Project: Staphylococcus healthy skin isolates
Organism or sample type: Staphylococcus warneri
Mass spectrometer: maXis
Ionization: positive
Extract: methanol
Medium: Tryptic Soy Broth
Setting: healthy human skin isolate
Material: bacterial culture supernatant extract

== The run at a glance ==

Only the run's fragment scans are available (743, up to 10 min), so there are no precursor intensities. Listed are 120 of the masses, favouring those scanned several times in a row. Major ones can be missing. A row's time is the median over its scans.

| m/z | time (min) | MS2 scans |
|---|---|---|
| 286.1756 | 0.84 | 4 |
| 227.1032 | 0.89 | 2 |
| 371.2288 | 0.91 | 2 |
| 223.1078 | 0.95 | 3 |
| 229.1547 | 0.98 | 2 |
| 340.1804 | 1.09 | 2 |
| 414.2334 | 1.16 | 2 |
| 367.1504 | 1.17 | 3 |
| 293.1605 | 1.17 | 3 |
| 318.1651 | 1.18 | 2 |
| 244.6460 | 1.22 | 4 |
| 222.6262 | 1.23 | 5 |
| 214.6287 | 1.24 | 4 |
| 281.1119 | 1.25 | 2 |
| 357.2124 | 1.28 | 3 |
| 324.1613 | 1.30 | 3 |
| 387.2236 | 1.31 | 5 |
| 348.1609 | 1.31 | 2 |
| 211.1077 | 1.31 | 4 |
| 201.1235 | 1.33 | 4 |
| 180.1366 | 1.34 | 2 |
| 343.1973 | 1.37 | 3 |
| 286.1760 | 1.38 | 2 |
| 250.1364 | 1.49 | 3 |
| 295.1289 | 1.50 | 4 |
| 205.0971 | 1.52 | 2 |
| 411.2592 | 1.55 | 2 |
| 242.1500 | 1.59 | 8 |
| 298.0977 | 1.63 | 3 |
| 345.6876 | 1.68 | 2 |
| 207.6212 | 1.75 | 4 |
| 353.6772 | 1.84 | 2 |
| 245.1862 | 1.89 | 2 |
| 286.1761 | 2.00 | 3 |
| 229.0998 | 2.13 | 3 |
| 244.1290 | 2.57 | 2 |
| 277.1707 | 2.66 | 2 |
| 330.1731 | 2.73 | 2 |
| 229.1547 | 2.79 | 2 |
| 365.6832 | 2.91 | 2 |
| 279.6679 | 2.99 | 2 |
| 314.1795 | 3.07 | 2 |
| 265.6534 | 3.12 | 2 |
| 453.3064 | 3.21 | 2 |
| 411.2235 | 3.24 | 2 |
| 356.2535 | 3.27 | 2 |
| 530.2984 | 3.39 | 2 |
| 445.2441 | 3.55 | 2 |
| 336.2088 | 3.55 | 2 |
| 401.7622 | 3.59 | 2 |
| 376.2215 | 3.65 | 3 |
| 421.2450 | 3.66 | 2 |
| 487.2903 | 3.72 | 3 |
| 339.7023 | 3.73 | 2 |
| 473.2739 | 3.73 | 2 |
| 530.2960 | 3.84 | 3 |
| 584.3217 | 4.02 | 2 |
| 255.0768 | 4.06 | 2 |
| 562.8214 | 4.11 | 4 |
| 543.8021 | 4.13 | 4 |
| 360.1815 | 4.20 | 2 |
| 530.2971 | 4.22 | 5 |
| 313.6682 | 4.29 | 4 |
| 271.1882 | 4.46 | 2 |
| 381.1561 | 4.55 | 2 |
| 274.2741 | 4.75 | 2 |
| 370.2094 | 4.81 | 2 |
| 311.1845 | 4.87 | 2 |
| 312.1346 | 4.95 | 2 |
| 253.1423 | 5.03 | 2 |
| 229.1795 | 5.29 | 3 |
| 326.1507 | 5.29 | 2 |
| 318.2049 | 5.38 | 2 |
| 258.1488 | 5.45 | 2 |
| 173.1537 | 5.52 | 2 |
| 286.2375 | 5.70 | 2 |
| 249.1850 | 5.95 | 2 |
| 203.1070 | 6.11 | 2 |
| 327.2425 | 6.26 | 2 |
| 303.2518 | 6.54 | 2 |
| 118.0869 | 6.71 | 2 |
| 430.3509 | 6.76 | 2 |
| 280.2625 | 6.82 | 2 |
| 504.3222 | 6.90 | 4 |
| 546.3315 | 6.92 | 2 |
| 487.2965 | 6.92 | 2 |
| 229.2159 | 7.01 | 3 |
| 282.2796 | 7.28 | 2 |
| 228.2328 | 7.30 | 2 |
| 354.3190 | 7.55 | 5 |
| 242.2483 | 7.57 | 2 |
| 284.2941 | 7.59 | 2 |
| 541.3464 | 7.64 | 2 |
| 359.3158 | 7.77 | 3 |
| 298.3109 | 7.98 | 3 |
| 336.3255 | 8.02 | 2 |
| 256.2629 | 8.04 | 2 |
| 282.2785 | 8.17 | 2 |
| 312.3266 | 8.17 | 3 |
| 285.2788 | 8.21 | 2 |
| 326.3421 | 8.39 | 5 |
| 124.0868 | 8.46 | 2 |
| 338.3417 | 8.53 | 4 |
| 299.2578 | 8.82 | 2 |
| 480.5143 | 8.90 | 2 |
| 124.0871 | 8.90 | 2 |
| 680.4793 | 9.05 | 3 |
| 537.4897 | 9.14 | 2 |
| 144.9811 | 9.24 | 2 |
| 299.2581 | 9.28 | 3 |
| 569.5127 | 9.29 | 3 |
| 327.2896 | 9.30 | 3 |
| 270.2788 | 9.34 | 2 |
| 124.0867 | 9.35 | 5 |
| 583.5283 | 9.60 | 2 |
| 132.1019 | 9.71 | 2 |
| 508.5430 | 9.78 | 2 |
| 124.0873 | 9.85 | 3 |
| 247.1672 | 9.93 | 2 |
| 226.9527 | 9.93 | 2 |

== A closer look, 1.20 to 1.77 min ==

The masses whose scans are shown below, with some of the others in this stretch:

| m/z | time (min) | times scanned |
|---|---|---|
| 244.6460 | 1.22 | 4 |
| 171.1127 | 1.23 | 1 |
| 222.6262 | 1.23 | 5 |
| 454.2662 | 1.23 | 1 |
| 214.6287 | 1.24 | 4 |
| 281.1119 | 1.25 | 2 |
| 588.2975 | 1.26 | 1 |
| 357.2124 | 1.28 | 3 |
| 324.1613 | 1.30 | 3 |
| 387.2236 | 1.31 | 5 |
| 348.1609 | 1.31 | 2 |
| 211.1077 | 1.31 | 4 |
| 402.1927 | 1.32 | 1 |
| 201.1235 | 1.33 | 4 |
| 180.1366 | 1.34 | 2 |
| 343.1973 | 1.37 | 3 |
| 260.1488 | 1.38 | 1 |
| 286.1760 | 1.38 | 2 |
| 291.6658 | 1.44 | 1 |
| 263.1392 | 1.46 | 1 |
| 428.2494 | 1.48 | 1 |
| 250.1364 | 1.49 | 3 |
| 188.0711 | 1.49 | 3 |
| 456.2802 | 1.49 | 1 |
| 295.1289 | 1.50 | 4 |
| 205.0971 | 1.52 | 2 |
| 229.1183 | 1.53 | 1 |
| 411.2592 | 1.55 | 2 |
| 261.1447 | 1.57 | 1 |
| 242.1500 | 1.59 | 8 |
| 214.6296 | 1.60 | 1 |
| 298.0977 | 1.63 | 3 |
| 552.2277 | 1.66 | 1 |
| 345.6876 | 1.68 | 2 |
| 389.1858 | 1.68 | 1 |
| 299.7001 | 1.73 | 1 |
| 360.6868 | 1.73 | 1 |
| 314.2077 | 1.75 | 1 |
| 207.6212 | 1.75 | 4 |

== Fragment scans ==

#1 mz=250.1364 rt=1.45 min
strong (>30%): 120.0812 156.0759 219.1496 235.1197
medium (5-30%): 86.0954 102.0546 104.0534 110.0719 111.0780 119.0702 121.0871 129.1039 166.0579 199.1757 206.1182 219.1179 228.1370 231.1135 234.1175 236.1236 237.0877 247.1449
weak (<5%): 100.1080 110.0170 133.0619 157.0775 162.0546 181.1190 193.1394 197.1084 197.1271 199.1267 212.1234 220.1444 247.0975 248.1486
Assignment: Low-mass fragments fit 129.1039 C6H13N2O+, 102.0546 C4H8NO2+, 86.0954 C5H12N+.

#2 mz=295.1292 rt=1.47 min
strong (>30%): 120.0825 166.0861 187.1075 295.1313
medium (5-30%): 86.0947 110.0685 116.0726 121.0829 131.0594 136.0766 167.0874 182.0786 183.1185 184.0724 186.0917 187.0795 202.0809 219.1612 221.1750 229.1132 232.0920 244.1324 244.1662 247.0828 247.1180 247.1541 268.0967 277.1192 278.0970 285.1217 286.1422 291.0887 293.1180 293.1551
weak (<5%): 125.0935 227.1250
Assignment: [M+H]+ of C14H18N2O5; best candidate, uncertain: Glutamylphenylalanine, NC(CCC(=O)NC(Cc1ccccc1)C(=O)O)C(=O)O.
Annotated peaks:
- m/z 86.0947 C5H12N+
- m/z 120.0825 C8H10N+
- m/z 131.0594 C8H7N2+
- m/z 136.0766 C8H10NO+
- m/z 166.0861 C9H12NO2+
- m/z 186.0917 C12H12NO+
- m/z 187.1075 C8H15N2O3+
- m/z 227.1250 C12H19O4+
- m/z 277.1192 C14H17N2O4+
- m/z 295.1313 C14H19N2O5+ (precursor)
Ranked candidates for C14H18N2O5 [M+H]+:
- Glutamylphenylalanine, NC(CCC(=O)NC(Cc1ccccc1)C(=O)O)C(=O)O: 0.57
- CC(=O)NC(CO)C(=O)NC(Cc1ccccc1)C(=O)O: 0.07
- 4-amino-4-[(1-carboxy-2-phenylethyl)carbamoyl]butanoic acid, NC(CCC(=O)O)C(=O)NC(Cc1ccccc1)C(=O)O: 0.05
- something else: 0.31

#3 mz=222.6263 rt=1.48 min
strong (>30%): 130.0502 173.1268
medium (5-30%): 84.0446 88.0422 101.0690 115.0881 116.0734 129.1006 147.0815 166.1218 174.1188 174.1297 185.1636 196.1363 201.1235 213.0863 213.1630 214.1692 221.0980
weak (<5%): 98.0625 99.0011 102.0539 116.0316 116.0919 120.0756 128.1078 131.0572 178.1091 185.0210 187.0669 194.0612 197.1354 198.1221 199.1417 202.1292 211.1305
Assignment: Not annotated.

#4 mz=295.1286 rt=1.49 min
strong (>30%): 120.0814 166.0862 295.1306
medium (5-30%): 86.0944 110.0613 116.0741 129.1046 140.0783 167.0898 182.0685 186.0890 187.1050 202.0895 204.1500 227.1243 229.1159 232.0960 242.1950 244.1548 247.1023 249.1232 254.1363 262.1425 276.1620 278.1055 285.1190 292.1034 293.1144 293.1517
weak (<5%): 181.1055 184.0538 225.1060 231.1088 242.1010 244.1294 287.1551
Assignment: [M+H]+ of C14H18N2O5; best candidate, uncertain: Glutamylphenylalanine, NC(CCC(=O)NC(Cc1ccccc1)C(=O)O)C(=O)O. Class: Carboxylic acids and derivatives.
Annotated peaks:
- m/z 86.0944 C5H12N+
- m/z 110.0613 C6H8NO+
- m/z 120.0814 C8H10N+
- m/z 166.0862 C9H12NO2+
- m/z 229.1159 C10H17N2O4+
- m/z 232.0960 C13H14NO3+
- m/z 242.1010 C11H16NO5+
- m/z 249.1232 C13H17N2O3+
- m/z 295.1306 C14H19N2O5+ (precursor)
Ranked candidates for C14H18N2O5 [M+H]+:
- Glutamylphenylalanine, NC(CCC(=O)NC(Cc1ccccc1)C(=O)O)C(=O)O: 0.61
- something else: 0.39

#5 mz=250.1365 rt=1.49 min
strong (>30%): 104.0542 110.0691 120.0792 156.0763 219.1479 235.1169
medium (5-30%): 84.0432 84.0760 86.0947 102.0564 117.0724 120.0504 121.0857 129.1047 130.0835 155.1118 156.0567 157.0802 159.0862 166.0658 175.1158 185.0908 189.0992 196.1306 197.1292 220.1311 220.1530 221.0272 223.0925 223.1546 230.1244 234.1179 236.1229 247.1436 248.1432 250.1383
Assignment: Low-mass fragments fit 86.0947 C5H12N+.

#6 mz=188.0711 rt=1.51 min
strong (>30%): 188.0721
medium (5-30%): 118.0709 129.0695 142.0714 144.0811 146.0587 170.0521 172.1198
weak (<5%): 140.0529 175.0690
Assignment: Best ion formula, uncertain: C11H10NO2+.
Annotated peaks:
- m/z 129.0695 C10H9+
- m/z 144.0811 C10H10N+
- m/z 146.0587 C9H8NO+
- m/z 188.0721 C11H10NO2+ (precursor)

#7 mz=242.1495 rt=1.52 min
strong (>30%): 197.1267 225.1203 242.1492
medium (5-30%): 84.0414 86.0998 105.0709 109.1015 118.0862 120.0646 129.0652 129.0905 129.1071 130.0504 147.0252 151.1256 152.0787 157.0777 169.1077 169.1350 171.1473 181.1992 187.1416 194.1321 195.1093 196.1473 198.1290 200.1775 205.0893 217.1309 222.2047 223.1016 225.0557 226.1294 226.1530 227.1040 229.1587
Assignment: Best ion formula, uncertain: C11H20N3O3+. This scan alone may not settle the call.

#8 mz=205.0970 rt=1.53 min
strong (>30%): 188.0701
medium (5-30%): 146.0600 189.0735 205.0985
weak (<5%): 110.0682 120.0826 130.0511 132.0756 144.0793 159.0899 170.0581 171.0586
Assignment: Putatively Tryptophan (C11H12N2O2, [M+H]+): NC(Cc1c[nH]c2ccccc12)C(=O)O The spectrum does not separate it from O=C(O)CNCc1c[nH]c2ccccc12. Class: Organoheterocyclic compounds > Indoles and derivatives.
Annotated peaks:
- m/z 144.0793 C10H10N+
- m/z 146.0600 C9H8NO+
- m/z 159.0899 C10H11N2+
- m/z 170.0581 C11H8NO+
- m/z 188.0701 C11H10NO2+
- m/z 205.0985 C11H13N2O2+ (precursor)

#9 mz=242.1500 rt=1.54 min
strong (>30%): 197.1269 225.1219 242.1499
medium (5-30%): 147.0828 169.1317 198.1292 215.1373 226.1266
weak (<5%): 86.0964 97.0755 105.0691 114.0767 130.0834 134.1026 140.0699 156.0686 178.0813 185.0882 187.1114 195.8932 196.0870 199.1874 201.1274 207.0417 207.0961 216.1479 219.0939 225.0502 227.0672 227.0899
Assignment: [M+H]+ of C11H19N3O3; a weak lead is CC(C)CC1NC(=O)C(CCC(N)=O)NC1=O or something close to it. Class: Carboxylic acids and derivatives.
Annotated peaks:
- m/z 86.0964 C5H12N+
- m/z 97.0755 C5H9N2+
- m/z 105.0691 C8H9+
- m/z 169.1317 C9H17N2O+
- m/z 197.1269 C10H17N2O2+
- m/z 215.1373 C10H19N2O3+
- m/z 225.1219 C11H17N2O3+
- m/z 242.1499 C11H20N3O3+ (precursor)

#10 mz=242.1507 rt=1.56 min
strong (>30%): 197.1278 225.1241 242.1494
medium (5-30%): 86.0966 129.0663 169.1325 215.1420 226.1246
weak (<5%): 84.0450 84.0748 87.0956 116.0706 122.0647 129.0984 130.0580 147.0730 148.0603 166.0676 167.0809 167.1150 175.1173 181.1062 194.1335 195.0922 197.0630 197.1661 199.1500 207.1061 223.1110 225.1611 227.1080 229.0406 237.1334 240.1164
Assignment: [M+H]+ of C11H19N3O3; a weak lead is CC(C)CC1NC(=O)C(CCC(N)=O)NC1=O or something close to it.
Annotated peaks:
- m/z 86.0966 C5H12N+
- m/z 129.0663 C5H9N2O2+
- m/z 169.1325 C9H17N2O+
- m/z 197.1278 C10H17N2O2+
- m/z 225.1241 C11H17N2O3+
- m/z 242.1494 C11H20N3O3+ (precursor)

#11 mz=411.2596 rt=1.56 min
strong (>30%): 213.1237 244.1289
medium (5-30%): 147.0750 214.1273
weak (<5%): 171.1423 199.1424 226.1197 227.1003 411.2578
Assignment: Likely CC(C)C(N)C(=O)NC(C(=O)N1CCCC1C(=O)N1CCCC1C(=O)O)C(C)C or a close isomer (C20H34N4O5, [M+H]+). Class: Polypeptides.
Annotated peaks:
- m/z 147.0750 C5H11N2O3+
- m/z 213.1237 C10H17N2O3+
- m/z 244.1289 C10H18N3O4+
- m/z 411.2578 C20H35N4O5+ (precursor)

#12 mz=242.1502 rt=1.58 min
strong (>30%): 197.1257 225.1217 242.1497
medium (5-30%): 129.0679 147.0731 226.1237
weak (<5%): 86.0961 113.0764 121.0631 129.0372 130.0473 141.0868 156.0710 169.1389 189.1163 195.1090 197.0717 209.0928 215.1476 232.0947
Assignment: Ion C11H20N3O3+, likely [M+H]+ of C11H19N3O3; structure open. This scan alone may not settle the call.
Annotated peaks:
- m/z 129.0679 C10H9+
- m/z 225.1217 C11H17N2O3+
- m/z 242.1497 C11H20N3O3+ (precursor)

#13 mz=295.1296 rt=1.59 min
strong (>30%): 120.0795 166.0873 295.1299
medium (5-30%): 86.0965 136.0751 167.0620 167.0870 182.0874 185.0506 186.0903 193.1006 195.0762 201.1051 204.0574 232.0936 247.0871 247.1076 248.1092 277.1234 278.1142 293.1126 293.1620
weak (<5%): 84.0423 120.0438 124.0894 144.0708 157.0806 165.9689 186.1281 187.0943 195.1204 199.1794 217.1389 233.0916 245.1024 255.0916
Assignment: [M+H]+ of C14H18N2O5; best candidate, uncertain: Glutamylphenylalanine, NC(CCC(=O)NC(Cc1ccccc1)C(=O)O)C(=O)O. Class: Carboxylic acids and derivatives.
Annotated peaks:
- m/z 86.0965 C5H12N+
- m/z 120.0438 C7H6NO+
- m/z 120.0795 C8H10N+
- m/z 136.0751 C8H10NO+
- m/z 166.0873 C9H12NO2+
- m/z 167.0620 C11H7N2+
- m/z 167.0870 C13H11+
- m/z 186.0903 C12H12NO+
- m/z 186.1281 C13H16N+
- m/z 195.0762 C9H11N2O3+
- m/z 233.0916 C12H13N2O3+
- m/z 247.1076 C13H15N2O3+
- m/z 295.1299 C14H19N2O5+ (precursor)
Ranked candidates for C14H18N2O5 [M+H]+:
- Glutamylphenylalanine, NC(CCC(=O)NC(Cc1ccccc1)C(=O)O)C(=O)O: 0.59
- something else: 0.41

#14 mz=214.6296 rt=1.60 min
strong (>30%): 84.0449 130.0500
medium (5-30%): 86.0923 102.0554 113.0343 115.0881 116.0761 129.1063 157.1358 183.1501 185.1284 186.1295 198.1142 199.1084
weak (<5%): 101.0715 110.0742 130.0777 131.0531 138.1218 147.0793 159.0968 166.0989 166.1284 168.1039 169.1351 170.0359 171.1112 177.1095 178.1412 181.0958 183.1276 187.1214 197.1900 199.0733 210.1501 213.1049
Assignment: Unknown.

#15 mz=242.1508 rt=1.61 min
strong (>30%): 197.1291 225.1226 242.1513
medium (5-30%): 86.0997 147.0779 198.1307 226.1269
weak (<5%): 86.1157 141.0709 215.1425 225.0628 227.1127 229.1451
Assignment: Best ion formula, uncertain: C11H20N3O3+. This scan alone may not settle the call.
Annotated peaks:
- m/z 147.0779 C5H11N2O3+
- m/z 197.1291 C10H17N2O2+
- m/z 225.1226 C11H17N2O3+
- m/z 242.1513 C11H20N3O3+ (precursor)

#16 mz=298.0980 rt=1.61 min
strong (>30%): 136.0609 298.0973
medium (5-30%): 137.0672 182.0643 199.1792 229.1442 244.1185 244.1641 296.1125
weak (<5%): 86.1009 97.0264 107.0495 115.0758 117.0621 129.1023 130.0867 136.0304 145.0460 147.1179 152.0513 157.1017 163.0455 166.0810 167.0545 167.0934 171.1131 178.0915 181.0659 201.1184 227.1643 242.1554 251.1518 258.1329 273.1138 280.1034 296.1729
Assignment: [M+H]+ of C11H15N5O3S; a weak lead is 5'-methylthioadenosine, CSCC1OC(n2cnc3c(N)ncnc32)C(O)C1O or something close to it.
Annotated peaks:
- m/z 129.1023 C6H13N2O+
- m/z 136.0609 C5H6N5+
- m/z 167.0934 C7H11N4O+
- m/z 182.0643 C9H12NOS+
- m/z 298.0973 C11H16N5O3S+ (precursor)
Ranked candidates for C11H15N5O3S [M+H]+:
- 5'-methylthioadenosine, CSCC1OC(n2cnc3c(N)ncnc32)C(O)C1O: 0.25
- CSC1C(O)C(CO)OC1n1cnc2c(N)ncnc21: 0.09
- something else: 0.66

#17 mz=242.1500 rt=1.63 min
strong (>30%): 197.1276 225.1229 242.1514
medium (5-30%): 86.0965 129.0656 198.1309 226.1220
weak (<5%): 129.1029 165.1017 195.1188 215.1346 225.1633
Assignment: Likely CC(C)CC1NC(=O)C(CCC(N)=O)NC1=O or a close isomer (C11H19N3O3, [M+H]+). Class: Carboxylic acids and derivatives.
Annotated peaks:
- m/z 86.0965 C5H12N+
- m/z 129.0656 C5H9N2O2+
- m/z 129.1029 C6H13N2O+
- m/z 197.1276 C10H17N2O2+
- m/z 225.1229 C11H17N2O3+
- m/z 242.1514 C11H20N3O3+ (precursor)

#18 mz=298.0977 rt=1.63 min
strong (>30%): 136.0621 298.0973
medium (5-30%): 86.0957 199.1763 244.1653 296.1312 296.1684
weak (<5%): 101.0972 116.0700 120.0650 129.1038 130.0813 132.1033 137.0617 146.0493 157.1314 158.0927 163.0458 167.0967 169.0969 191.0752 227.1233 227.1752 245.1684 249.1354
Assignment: [M+H]+ of C11H15N5O3S; best candidate, uncertain: 5'-methylthioadenosine, CSCC1OC(n2cnc3c(N)ncnc32)C(O)C1O. This scan alone may not settle the call.
Annotated peaks:
- m/z 86.0957 C5H12N+
- m/z 136.0621 C5H6N5+
- m/z 298.0973 C11H16N5O3S+ (precursor)
Ranked candidates for C11H15N5O3S [M+H]+:
- 5'-methylthioadenosine, CSCC1OC(n2cnc3c(N)ncnc32)C(O)C1O: 0.53
- CSC1C(O)C(CO)OC1n1cnc2c(N)ncnc21: 0.13
- CC1(n2cnc3c(N)ncnc32)OC(CO)C(O)C1S: 0.04
- CC(O)C1OC(n2cnc3c(N)ncnc32)C(S)C1O: 0.03
- something else: 0.27

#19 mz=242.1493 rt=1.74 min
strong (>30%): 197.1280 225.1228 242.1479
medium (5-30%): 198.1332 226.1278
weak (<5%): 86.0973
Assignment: Likely CC(C)CC1NC(=O)C(CCC(N)=O)NC1=O or a close isomer (C11H19N3O3, [M+H]+). Class: Carboxylic acids and derivatives.
Annotated peaks:
- m/z 197.1280 C10H17N2O2+
- m/z 225.1228 C11H17N2O3+
- m/z 242.1479 C11H20N3O3+ (precursor)

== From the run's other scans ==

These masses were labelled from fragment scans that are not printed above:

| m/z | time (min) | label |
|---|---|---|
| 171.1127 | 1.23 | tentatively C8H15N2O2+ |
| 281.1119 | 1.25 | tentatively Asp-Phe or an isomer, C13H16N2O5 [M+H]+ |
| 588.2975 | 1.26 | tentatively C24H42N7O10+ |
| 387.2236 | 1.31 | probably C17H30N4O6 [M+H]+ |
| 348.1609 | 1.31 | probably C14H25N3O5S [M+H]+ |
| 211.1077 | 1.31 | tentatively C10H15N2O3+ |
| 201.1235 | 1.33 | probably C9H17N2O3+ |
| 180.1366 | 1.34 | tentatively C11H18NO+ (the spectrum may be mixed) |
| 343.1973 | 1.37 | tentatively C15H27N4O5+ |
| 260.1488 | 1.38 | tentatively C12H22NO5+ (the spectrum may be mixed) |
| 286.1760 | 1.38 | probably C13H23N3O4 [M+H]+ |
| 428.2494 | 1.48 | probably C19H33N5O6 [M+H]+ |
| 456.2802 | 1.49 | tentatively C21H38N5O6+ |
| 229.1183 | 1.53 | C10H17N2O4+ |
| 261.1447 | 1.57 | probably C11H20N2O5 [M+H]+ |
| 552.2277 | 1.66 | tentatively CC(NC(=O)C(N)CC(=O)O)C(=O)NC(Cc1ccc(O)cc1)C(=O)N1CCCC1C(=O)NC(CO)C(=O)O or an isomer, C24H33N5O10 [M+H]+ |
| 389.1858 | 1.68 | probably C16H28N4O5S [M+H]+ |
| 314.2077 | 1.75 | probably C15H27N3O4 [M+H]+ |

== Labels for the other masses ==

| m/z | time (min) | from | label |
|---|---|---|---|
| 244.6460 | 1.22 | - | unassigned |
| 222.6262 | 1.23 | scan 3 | unassigned |
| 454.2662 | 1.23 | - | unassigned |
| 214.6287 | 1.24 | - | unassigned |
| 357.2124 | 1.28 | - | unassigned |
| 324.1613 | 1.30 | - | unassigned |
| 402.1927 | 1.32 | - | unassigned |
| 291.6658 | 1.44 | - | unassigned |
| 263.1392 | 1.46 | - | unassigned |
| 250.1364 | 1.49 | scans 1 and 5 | unassigned |
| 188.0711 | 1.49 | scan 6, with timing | probably [M+H-NH3]+ of the molecule that gives 205.0971 (putatively Tryptophan or an isomer) |
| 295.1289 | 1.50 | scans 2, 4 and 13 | tentatively Glutamylphenylalanine, C14H18N2O5 [M+H]+ |
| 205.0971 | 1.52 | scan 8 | putatively Tryptophan or an isomer, C11H12N2O2 [M+H]+ |
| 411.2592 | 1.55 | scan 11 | likely CC(C)C(N)C(=O)NC(C(=O)N1CCCC1C(=O)N1CCCC1C(=O)O)C(C)C or an isomer, C20H34N4O5 [M+H]+ |
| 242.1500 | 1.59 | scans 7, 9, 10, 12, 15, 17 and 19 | likely CC(C)CC1NC(=O)C(CCC(N)=O)NC1=O or an isomer, C11H19N3O3 [M+H]+ |
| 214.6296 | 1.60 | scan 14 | unassigned |
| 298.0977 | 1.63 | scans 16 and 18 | tentatively 5'-methylthioadenosine or an isomer, C11H15N5O3S [M+H]+ |
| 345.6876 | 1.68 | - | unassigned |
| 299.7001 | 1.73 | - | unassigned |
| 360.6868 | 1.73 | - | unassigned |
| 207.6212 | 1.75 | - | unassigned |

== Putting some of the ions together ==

- At 1.52 min, 2 masses probably come from one molecule, putatively Tryptophan or an isomer (C11H12N2O2): 205.0971 [M+H]+ and 188.0711 [M+H-NH3]+.